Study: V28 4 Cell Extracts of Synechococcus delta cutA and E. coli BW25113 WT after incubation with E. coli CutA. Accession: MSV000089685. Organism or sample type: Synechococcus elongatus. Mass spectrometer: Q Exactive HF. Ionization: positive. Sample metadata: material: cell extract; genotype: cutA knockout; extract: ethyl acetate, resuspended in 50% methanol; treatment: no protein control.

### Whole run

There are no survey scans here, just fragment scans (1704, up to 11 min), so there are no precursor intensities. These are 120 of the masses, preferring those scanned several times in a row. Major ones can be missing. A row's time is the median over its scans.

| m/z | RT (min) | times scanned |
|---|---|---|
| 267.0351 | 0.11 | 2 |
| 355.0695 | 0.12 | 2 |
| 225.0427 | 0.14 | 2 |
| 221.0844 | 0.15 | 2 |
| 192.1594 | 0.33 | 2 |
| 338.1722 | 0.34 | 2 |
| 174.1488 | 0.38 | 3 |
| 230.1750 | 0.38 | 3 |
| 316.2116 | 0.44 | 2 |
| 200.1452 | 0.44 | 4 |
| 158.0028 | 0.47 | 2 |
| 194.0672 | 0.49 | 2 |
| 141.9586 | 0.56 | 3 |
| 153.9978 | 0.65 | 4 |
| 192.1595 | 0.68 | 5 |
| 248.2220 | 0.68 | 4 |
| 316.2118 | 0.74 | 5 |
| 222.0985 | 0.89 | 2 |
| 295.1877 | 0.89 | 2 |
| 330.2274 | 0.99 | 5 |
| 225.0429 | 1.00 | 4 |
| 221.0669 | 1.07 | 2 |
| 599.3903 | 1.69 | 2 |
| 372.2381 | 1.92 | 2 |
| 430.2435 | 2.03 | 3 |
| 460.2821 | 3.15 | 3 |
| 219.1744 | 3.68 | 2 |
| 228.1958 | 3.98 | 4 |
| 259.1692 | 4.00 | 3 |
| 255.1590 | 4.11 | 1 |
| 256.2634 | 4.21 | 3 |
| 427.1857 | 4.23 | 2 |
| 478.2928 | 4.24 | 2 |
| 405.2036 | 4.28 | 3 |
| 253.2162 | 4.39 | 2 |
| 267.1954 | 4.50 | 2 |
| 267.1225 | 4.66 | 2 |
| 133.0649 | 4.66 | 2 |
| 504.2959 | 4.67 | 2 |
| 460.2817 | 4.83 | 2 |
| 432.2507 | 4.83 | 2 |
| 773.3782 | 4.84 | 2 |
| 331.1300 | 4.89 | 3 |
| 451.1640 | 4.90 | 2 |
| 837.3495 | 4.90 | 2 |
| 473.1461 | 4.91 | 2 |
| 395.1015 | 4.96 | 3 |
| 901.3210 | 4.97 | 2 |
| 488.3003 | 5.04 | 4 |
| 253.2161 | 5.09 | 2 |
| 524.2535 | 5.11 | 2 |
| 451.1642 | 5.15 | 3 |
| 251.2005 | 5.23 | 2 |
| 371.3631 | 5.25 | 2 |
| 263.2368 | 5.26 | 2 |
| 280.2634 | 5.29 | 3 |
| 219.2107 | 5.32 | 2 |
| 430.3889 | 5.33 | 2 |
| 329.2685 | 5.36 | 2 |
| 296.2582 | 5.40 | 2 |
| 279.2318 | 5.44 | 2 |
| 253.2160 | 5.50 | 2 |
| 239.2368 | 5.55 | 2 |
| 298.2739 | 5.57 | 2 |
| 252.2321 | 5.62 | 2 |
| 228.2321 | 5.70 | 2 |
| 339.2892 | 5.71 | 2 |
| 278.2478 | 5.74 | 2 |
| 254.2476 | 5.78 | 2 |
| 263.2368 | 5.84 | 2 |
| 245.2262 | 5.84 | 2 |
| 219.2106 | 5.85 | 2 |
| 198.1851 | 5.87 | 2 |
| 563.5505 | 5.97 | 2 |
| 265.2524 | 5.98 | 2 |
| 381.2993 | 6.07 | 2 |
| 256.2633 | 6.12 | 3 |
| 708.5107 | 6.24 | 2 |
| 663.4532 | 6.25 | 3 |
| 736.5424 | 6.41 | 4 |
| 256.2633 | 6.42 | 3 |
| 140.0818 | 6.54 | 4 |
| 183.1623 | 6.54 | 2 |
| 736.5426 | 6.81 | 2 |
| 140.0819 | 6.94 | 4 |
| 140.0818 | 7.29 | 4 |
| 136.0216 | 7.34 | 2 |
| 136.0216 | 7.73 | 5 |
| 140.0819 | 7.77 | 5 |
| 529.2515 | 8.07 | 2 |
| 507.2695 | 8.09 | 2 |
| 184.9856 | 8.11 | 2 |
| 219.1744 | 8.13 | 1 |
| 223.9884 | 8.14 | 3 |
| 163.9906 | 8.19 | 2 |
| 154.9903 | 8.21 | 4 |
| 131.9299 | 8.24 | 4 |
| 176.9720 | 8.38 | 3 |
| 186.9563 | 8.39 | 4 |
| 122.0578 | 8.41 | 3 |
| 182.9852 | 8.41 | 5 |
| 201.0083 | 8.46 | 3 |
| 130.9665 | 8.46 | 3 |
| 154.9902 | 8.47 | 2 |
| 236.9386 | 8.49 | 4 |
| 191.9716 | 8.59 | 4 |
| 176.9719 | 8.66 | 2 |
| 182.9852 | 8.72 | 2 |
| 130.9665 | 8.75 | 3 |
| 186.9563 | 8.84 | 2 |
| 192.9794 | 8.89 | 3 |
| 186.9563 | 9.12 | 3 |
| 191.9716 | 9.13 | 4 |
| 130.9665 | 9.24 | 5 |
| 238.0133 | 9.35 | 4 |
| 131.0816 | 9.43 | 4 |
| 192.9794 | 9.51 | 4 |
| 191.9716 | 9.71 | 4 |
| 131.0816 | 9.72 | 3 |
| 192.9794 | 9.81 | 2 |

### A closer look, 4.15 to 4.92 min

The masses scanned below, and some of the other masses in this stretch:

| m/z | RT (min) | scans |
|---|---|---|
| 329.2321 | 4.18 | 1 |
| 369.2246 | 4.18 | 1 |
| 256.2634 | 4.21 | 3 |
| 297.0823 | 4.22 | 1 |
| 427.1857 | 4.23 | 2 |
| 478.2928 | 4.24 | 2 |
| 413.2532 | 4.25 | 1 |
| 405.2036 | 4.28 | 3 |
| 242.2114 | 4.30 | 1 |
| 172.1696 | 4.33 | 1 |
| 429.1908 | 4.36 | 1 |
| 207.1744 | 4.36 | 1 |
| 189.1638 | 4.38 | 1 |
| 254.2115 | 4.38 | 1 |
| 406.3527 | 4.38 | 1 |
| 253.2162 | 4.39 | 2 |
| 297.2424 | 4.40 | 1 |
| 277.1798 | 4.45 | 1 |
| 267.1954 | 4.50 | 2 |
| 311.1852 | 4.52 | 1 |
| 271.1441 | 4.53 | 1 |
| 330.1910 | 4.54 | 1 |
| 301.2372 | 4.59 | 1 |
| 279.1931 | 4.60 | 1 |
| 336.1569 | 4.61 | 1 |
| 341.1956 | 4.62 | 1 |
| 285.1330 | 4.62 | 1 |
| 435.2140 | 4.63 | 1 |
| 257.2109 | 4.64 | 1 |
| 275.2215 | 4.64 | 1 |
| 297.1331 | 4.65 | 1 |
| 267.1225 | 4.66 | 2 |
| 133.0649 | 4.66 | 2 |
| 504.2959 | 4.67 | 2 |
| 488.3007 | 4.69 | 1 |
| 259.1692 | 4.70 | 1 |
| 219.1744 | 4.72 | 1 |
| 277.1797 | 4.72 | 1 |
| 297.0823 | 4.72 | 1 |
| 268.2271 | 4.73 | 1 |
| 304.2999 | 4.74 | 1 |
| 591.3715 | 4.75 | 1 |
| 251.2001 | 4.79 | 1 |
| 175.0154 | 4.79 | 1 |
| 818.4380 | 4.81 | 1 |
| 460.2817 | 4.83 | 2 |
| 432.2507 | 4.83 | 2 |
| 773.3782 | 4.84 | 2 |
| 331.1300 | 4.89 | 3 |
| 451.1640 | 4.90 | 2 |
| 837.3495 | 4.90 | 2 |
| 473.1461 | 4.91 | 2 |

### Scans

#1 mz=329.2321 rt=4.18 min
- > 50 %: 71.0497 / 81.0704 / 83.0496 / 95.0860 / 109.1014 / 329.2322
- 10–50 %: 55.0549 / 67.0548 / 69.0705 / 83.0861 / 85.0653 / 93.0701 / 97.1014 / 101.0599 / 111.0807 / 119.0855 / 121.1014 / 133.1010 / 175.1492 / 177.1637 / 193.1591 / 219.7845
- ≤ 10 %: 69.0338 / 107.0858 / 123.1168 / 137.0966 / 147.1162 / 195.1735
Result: Composition C18H33O5+; not identified further.
Assigned peaks: 55.0549 C4H7+ | 67.0548 C5H7+ | 69.0338 C4H5O+ | 69.0705 C5H9+ | 71.0497 C4H7O+ | 81.0704 C6H9+ | 83.0496 C5H7O+ | 83.0861 C6H11+ | 85.0653 C5H9O+ | 93.0701 C7H9+ | 95.0860 C7H11+ | 97.1014 C7H13+ | 101.0599 C5H9O2+ | 107.0858 C8H11+ | 109.1014 C8H13+ | 111.0807 C7H11O+ | 119.0855 C9H11+ | 121.1014 C9H13+ | 123.1168 C9H15+ | 133.1010 C10H13+ | 137.0966 C9H13O+ | 147.1162 C11H15+ | 175.1492 C13H19+ | 177.1637 C13H21+ | 193.1591 C13H21O+ | 329.2322 precursor

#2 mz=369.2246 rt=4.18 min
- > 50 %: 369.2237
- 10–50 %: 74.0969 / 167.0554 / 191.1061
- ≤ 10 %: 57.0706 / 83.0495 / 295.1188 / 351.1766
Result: Composition C18H34NaO6+; not identified further. Another ion of the same compound would help confirm this.

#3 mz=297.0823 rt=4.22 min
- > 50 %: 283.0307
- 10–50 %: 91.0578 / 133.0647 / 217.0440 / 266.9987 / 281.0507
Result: Likely metal adduct ion.

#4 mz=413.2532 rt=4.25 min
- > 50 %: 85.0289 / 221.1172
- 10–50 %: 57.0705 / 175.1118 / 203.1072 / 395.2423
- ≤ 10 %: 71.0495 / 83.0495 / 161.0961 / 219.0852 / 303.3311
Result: Tentative composition C22H37O7+.
Assigned peaks: 57.0705 C4H9+ | 71.0495 C4H7O+ | 83.0495 C5H7O+ | 85.0289 C4H5O2+ | 161.0961 C11H13O+ | 175.1118 C12H15O+ | 203.1072 C13H15O2+ | 221.1172 C13H17O3+

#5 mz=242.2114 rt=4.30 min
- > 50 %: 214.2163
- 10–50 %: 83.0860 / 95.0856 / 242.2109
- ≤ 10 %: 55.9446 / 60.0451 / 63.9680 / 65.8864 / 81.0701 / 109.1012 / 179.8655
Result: Composition C14H28NO2+; not identified further.
Assigned peaks: 60.0451 C2H6NO+ | 81.0701 C6H9+ | 83.0860 C6H11+ | 95.0856 C7H11+ | 109.1012 C8H13+ | 214.2163 C13H28NO+ loss of CO | 242.2109 precursor

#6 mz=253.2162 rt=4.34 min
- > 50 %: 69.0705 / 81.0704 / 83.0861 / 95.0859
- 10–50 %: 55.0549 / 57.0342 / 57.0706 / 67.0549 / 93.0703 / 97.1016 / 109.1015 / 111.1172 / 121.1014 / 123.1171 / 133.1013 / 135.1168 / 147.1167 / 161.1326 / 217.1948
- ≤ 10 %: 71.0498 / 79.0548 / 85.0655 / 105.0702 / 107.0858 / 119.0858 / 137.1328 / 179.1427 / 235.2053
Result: Composition C16H29O2+; not identified further.
Assigned peaks: 55.0549 C4H7+ | 57.0342 C3H5O+ | 57.0706 C4H9+ | 67.0549 C5H7+ | 69.0705 C5H9+ | 71.0498 C4H7O+ | 79.0548 C6H7+ | 81.0704 C6H9+ | 83.0861 C6H11+ | 85.0655 C5H9O+ | 93.0703 C7H9+ | 95.0859 C7H11+ | 97.1016 C7H13+ | 105.0702 C8H9+ | 107.0858 C8H11+ | 109.1015 C8H13+ | 111.1172 C8H15+ | 119.0858 C9H11+ | 121.1014 C9H13+ | 123.1171 C9H15+ | 133.1013 C10H13+ | 135.1168 C10H15+ | 137.1328 C10H17+ | 179.1427 C12H19O+ loss of C4H10O | 217.1948 C16H25+ loss of 2 H2O | 235.2053 C16H27O+ loss of H2O

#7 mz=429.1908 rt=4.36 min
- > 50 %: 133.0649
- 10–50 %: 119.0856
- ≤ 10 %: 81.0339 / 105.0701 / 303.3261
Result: Tentative composition C24H29O7+.
Assigned peaks: 81.0339 C5H5O+ | 105.0701 C8H9+ | 119.0856 C9H11+ | 133.0649 C9H9O+

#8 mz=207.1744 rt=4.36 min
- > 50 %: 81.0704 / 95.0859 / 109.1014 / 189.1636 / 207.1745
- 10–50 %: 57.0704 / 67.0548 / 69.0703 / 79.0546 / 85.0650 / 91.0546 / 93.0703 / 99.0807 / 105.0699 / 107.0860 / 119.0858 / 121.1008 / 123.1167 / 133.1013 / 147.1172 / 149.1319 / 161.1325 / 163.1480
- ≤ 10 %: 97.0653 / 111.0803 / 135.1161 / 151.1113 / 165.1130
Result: Composition C14H23O+; not identified further.
Assigned peaks: 57.0704 C4H9+ | 67.0548 C5H7+ | 69.0703 C5H9+ | 79.0546 C6H7+ | 81.0704 C6H9+ | 85.0650 C5H9O+ | 91.0546 C7H7+ | 93.0703 C7H9+ | 95.0859 C7H11+ | 97.0653 C6H9O+ | 99.0807 C6H11O+ | 105.0699 C8H9+ | 107.0860 C8H11+ | 109.1014 C8H13+ loss of C6H10O | 111.0803 C7H11O+ loss of C7H12 | 119.0858 C9H11+ loss of C5H12O | 121.1008 C9H13+ loss of C5H10O | 123.1167 C9H15+ loss of C5H8O | 133.1013 C10H13+ loss of C4H10O | 147.1172 C11H15+ loss of C3H8O | 149.1319 C11H17+ loss of C3H6O | 151.1113 C10H15O+ loss of C4H8 | 161.1325 C12H17+ loss of C2H6O | 163.1480 C12H19+ loss of C2H4O | 189.1636 C14H21+ loss of H2O | 207.1745 precursor

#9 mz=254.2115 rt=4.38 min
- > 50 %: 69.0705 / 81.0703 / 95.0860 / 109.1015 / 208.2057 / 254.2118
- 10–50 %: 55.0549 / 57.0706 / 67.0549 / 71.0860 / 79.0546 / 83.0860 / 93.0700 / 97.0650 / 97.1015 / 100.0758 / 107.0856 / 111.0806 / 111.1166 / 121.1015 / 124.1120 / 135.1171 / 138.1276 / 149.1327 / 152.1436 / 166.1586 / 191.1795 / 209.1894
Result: Composition C15H28NO2+; not identified further.
Assigned peaks: 55.0549 C4H7+ | 57.0706 C4H9+ | 67.0549 C5H7+ | 69.0705 C5H9+ | 71.0860 C5H11+ | 79.0546 C6H7+ | 81.0703 C6H9+ | 83.0860 C6H11+ | 93.0700 C7H9+ | 95.0860 C7H11+ | 97.0650 C6H9O+ | 97.1015 C7H13+ | 100.0758 C5H10NO+ | 107.0856 C8H11+ | 109.1015 C8H13+ | 111.0806 C7H11O+ | 111.1166 C8H15+ | 121.1015 C9H13+ | 124.1120 C8H14N+ | 135.1171 C10H15+ | 138.1276 C9H16N+ | 149.1327 C11H17+ | 152.1436 C10H18N+ | 166.1586 C11H20N+ loss of C4H8O2 | 191.1795 C14H23+ loss of CH5NO2 | 208.2057 C14H26N+ loss of CH2O2 | 254.2118 precursor

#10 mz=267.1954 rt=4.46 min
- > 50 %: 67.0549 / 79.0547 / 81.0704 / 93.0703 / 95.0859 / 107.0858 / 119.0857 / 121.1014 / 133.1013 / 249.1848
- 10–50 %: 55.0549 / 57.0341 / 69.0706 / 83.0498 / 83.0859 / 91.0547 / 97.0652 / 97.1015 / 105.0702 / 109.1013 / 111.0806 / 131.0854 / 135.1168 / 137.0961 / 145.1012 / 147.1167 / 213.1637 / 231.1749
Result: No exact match. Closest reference: FA 18:2;O3 ([M+H-2H2O]+ 293.2111), shifted by -26.0157 (-C2H2). 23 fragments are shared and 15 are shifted. Ion formula C16H27O3+. The formula is firmer than the structure.
Assigned peaks: 55.0549 C4H7+ | 67.0549 C5H7+ | 69.0706 C5H9+ | 79.0547 C6H7+ | 81.0704 C6H9+ | 83.0498 C5H7O+ | 83.0859 C6H11+ | 91.0547 C7H7+ | 93.0703 C7H9+ | 95.0859 C7H11+ | 97.0652 C6H9O+ | 97.1015 C7H13+ | 105.0702 C8H9+ | 107.0858 C8H11+ | 109.1013 C8H13+ | 111.0806 C7H11O+ | 119.0857 C9H11+ | 121.1014 C9H13+ | 131.0854 C10H11+ | 133.1013 C10H13+ | 135.1168 C10H15+ | 137.0961 C9H13O+ | 145.1012 C11H13+ | 147.1167 C11H15+ | 213.1637 C16H21+ loss of 3 H2O | 231.1749 C16H23O+ loss of 2 H2O | 249.1848 C16H25O2+ loss of H2O

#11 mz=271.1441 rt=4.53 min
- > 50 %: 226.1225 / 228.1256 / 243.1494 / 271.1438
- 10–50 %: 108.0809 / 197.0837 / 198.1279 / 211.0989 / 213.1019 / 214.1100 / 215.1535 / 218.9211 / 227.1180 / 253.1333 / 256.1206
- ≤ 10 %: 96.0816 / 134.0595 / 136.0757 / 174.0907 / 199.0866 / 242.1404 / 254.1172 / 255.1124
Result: Likely formula C16H18N2O2 ([M+H]+, ion C16H19N2O2+).
Assigned peaks: 96.0816 C6H10N+ | 108.0809 C7H10N+ | 134.0595 C8H8NO+ | 136.0757 C8H10NO+ | 197.0837 C13H11NO+• | 198.1279 C14H16N+ loss of C2H3NO2 | 199.0866 C12H11N2O+ loss of C4H8O | 211.0989 C14H13NO+• | 213.1019 C13H13N2O+ loss of C3H6O | 214.1100 C13H14N2O+• | 226.1225 C15H16NO+ loss of CH3NO | 227.1180 C14H15N2O+ loss of C2H4O | 228.1256 C14H16N2O+• | 243.1494 C15H19N2O+ loss of CO | 253.1333 C16H17N2O+ loss of H2O | 254.1172 C16H16NO2+ loss of NH3 | 256.1206 C15H16N2O2+• | 271.1438 precursor

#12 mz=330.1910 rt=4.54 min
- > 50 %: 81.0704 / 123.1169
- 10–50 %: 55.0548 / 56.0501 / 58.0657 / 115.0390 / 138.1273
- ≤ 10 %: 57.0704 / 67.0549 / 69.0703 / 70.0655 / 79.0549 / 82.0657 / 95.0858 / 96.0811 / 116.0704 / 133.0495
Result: Likely formula C16H27NO6 ([M+H]+, ion C16H28NO6+).
Assigned peaks: 55.0548 C4H7+ | 56.0501 C3H6N+ | 57.0704 C4H9+ | 58.0657 C3H8N+ | 67.0549 C5H7+ | 69.0703 C5H9+ | 70.0655 C4H8N+ | 79.0549 C6H7+ | 81.0704 C6H9+ | 82.0657 C5H8N+ | 95.0858 C7H11+ | 96.0811 C6H10N+ | 115.0390 C5H7O3+ | 116.0704 C5H10NO2+ | 123.1169 C9H15+ | 133.0495 C5H9O4+ | 138.1273 C9H16N+

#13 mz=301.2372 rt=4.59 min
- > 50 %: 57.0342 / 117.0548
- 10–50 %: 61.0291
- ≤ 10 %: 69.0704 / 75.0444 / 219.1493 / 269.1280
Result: Likely formula C17H32O4 ([M+H]+, ion C17H33O4+).
Structure candidates for C17H32O4 [M+H]+, most likely first: CCCCCCCCCCCC1OCC2OCC(O)C2O1 12% | CCCCCCCCCCCC1OCC(COC(C)=O)O1 (in silico) 4% | not listed 84%
Assigned peaks: 57.0342 C3H5O+ | 61.0291 C2H5O2+ | 69.0704 C5H9+ | 75.0444 C3H7O2+ | 117.0548 C5H9O3+

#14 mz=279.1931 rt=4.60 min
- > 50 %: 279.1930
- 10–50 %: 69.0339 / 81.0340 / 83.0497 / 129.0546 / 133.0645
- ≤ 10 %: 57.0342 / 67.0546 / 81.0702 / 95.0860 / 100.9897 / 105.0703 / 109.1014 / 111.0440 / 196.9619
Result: Composition C15H28NaO3+; not identified further. Another ion of the same compound would help confirm this.
Assigned peaks: 57.0342 C3H5O+ | 67.0546 C5H7+ | 69.0339 C4H5O+ | 81.0340 C5H5O+ | 81.0702 C6H9+ | 83.0497 C5H7O+ | 95.0860 C7H11+ | 105.0703 C8H9+ | 109.1014 C8H13+ | 111.0440 C6H7O2+ | 129.0546 C6H9O3+ | 279.1930 precursor

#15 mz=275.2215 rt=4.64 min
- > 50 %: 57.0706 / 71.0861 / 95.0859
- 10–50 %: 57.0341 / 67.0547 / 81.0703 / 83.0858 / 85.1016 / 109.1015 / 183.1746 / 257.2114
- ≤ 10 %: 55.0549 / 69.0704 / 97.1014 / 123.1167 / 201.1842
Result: [M+H]+ of MG 12:0, C15H30O4.
Assigned peaks: 55.0549 C4H7+ | 57.0341 C3H5O+ | 57.0706 C4H9+ | 67.0547 C5H7+ | 69.0704 C5H9+ | 71.0861 C5H11+ | 81.0703 C6H9+ | 83.0858 C6H11+ | 85.1016 C6H13+ | 95.0859 C7H11+ | 97.1014 C7H13+ | 109.1015 C8H13+ | 123.1167 C9H15+ | 183.1746 C12H23O+ loss of C3H8O3 | 257.2114 C15H29O3+ loss of H2O

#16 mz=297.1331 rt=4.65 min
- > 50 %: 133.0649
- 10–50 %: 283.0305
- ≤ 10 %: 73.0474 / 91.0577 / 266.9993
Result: Likely formula C15H20O6 ([M+H]+, ion C15H21O6+). Class: Benzene and substituted derivatives.
Assigned peaks: 133.0649 C9H9O+

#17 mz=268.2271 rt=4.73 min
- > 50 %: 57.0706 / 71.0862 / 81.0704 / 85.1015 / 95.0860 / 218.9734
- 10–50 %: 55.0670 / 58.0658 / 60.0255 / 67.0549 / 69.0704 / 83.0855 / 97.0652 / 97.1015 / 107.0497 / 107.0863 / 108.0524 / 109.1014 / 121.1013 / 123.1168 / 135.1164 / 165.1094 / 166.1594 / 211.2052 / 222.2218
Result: Composition C16H30NO2+; not identified further.
Structure candidates for C16H31NO3 [M+H-H2O]+, most likely first: Gly-C14:0, CCCCCCCCCCCCCC(=O)NCC(=O)O 48% | not listed 52%
Assigned peaks: 57.0706 C4H9+ | 58.0658 C3H8N+ | 67.0549 C5H7+ | 69.0704 C5H9+ | 71.0862 C5H11+ | 81.0704 C6H9+ | 83.0855 C6H11+ | 85.1015 C6H13+ | 95.0860 C7H11+ | 97.0652 C6H9O+ | 97.1015 C7H13+ | 107.0497 C7H7O+ | 107.0863 C8H11+ | 109.1014 C8H13+ | 121.1013 C9H13+ | 123.1168 C9H15+ | 135.1164 C10H15+ | 166.1594 C11H20N+ | 222.2218 C15H28N+ loss of CH2O2

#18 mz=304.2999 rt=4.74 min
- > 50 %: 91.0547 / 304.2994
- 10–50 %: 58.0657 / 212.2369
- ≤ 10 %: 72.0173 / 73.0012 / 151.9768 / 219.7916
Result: Benzododecinium, CCCCCCCCCCCC[N+](C)(C)Cc1ccccc1 or a close isomer (C21H38N, [M]+).
Assigned peaks: 58.0657 C3H8N+ | 91.0547 C7H7+ | 212.2369 C14H30N+ loss of C7H8 | 304.2994 precursor

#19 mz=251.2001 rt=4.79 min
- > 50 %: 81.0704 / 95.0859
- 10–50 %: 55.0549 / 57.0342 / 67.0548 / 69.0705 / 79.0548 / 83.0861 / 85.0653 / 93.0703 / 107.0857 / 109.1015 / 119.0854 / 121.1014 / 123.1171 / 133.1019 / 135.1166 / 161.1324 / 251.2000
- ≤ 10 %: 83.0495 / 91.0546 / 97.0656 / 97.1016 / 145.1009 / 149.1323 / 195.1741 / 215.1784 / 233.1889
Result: Composition C16H27O2+; not identified further.
Assigned peaks: 55.0549 C4H7+ | 57.0342 C3H5O+ | 67.0548 C5H7+ | 69.0705 C5H9+ | 79.0548 C6H7+ | 81.0704 C6H9+ | 83.0495 C5H7O+ | 83.0861 C6H11+ | 85.0653 C5H9O+ | 91.0546 C7H7+ | 93.0703 C7H9+ | 95.0859 C7H11+ | 97.0656 C6H9O+ | 97.1016 C7H13+ | 107.0857 C8H11+ | 109.1015 C8H13+ | 119.0854 C9H11+ | 121.1014 C9H13+ | 123.1171 C9H15+ | 133.1019 C10H13+ | 135.1166 C10H15+ | 149.1323 C11H17+ | 161.1324 C12H17+ loss of C4H10O2 | 195.1741 C13H23O+ loss of C3H4O | 251.2000 precursor

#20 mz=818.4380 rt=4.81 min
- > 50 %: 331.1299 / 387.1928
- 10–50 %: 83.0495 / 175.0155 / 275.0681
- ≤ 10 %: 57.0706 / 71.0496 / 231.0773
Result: By mass alone: 83.0495 C5H7O+, 71.0496 C4H7O+.

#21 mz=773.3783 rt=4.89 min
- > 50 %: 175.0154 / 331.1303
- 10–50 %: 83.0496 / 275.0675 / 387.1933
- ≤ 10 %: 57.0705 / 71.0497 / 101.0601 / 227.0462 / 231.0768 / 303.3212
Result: By mass alone: 101.0601 C5H9O2+, 83.0496 C5H7O+, 71.0497 C4H7O+, 57.0705 C4H9+.

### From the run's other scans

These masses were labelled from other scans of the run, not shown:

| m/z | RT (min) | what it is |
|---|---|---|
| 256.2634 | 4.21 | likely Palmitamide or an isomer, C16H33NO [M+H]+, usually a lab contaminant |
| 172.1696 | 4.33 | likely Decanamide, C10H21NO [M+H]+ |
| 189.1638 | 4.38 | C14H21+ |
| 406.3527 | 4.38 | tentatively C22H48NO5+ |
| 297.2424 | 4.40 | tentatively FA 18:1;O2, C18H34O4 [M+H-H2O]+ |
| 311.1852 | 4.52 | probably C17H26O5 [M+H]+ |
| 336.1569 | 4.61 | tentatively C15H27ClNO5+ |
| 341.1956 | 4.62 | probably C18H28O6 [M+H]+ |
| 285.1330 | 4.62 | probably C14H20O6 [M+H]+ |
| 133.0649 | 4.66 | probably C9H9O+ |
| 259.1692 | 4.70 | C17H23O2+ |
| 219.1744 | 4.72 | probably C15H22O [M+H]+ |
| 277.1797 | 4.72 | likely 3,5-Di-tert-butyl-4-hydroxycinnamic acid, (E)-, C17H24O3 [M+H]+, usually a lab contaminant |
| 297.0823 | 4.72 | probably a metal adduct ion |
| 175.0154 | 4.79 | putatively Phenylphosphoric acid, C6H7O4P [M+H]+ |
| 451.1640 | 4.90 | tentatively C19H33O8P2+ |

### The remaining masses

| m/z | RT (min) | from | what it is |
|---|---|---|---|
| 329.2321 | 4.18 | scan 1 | C18H33O5+ |
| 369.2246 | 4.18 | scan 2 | probably C18H34NaO6+ |
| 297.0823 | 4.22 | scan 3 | probably a metal adduct ion |
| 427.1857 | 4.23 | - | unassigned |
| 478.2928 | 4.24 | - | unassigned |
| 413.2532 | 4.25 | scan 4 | tentatively C22H37O7+ |
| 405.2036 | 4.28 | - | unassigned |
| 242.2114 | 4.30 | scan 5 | C14H28NO2+ |
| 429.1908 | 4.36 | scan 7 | tentatively C24H29O7+ |
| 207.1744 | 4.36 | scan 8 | C14H23O+ |
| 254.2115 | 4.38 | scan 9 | C15H28NO2+ |
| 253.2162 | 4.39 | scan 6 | C16H29O2+ |
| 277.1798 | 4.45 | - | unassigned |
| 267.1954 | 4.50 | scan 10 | C16H27O3+ |
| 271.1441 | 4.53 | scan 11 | probably C16H18N2O2 [M+H]+ |
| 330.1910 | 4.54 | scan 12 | probably C16H27NO6 [M+H]+ |
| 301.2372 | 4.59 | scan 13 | probably C17H32O4 [M+H]+ |
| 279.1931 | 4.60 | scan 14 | probably C15H28NaO3+ |
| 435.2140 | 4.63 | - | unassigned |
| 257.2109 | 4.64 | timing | probably [M+H-H2O]+ of the molecule that gives 275.2215 (MG 12:0) |
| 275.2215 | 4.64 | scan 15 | MG 12:0, C15H30O4 [M+H]+ |
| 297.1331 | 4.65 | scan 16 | probably C15H20O6 [M+H]+ |
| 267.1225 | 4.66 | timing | probably [M+H-H2O]+ of the molecule that gives 285.1330 (C14H20O6) |
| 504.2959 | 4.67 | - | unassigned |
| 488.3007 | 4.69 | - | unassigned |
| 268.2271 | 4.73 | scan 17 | C16H30NO2+ |
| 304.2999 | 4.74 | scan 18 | Benzododecinium or an isomer, C21H38N [M]+, usually a lab contaminant |
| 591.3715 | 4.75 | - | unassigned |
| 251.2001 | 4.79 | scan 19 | C16H27O2+ |
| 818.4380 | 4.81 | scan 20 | unassigned |
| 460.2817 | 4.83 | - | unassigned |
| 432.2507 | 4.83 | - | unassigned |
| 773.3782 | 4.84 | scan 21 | unassigned |
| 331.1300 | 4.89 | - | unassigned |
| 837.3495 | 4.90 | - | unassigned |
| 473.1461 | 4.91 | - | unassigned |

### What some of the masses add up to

- At 4.62 min, 2 masses probably come from one molecule, C14H20O6: 285.1330 [M+H]+ and 267.1225 [M+H-H2O]+.
- At 4.64 min, 2 masses probably come from one molecule, MG 12:0 (C15H30O4): 275.2215 [M+H]+ and 257.2109 [M+H-H2O]+.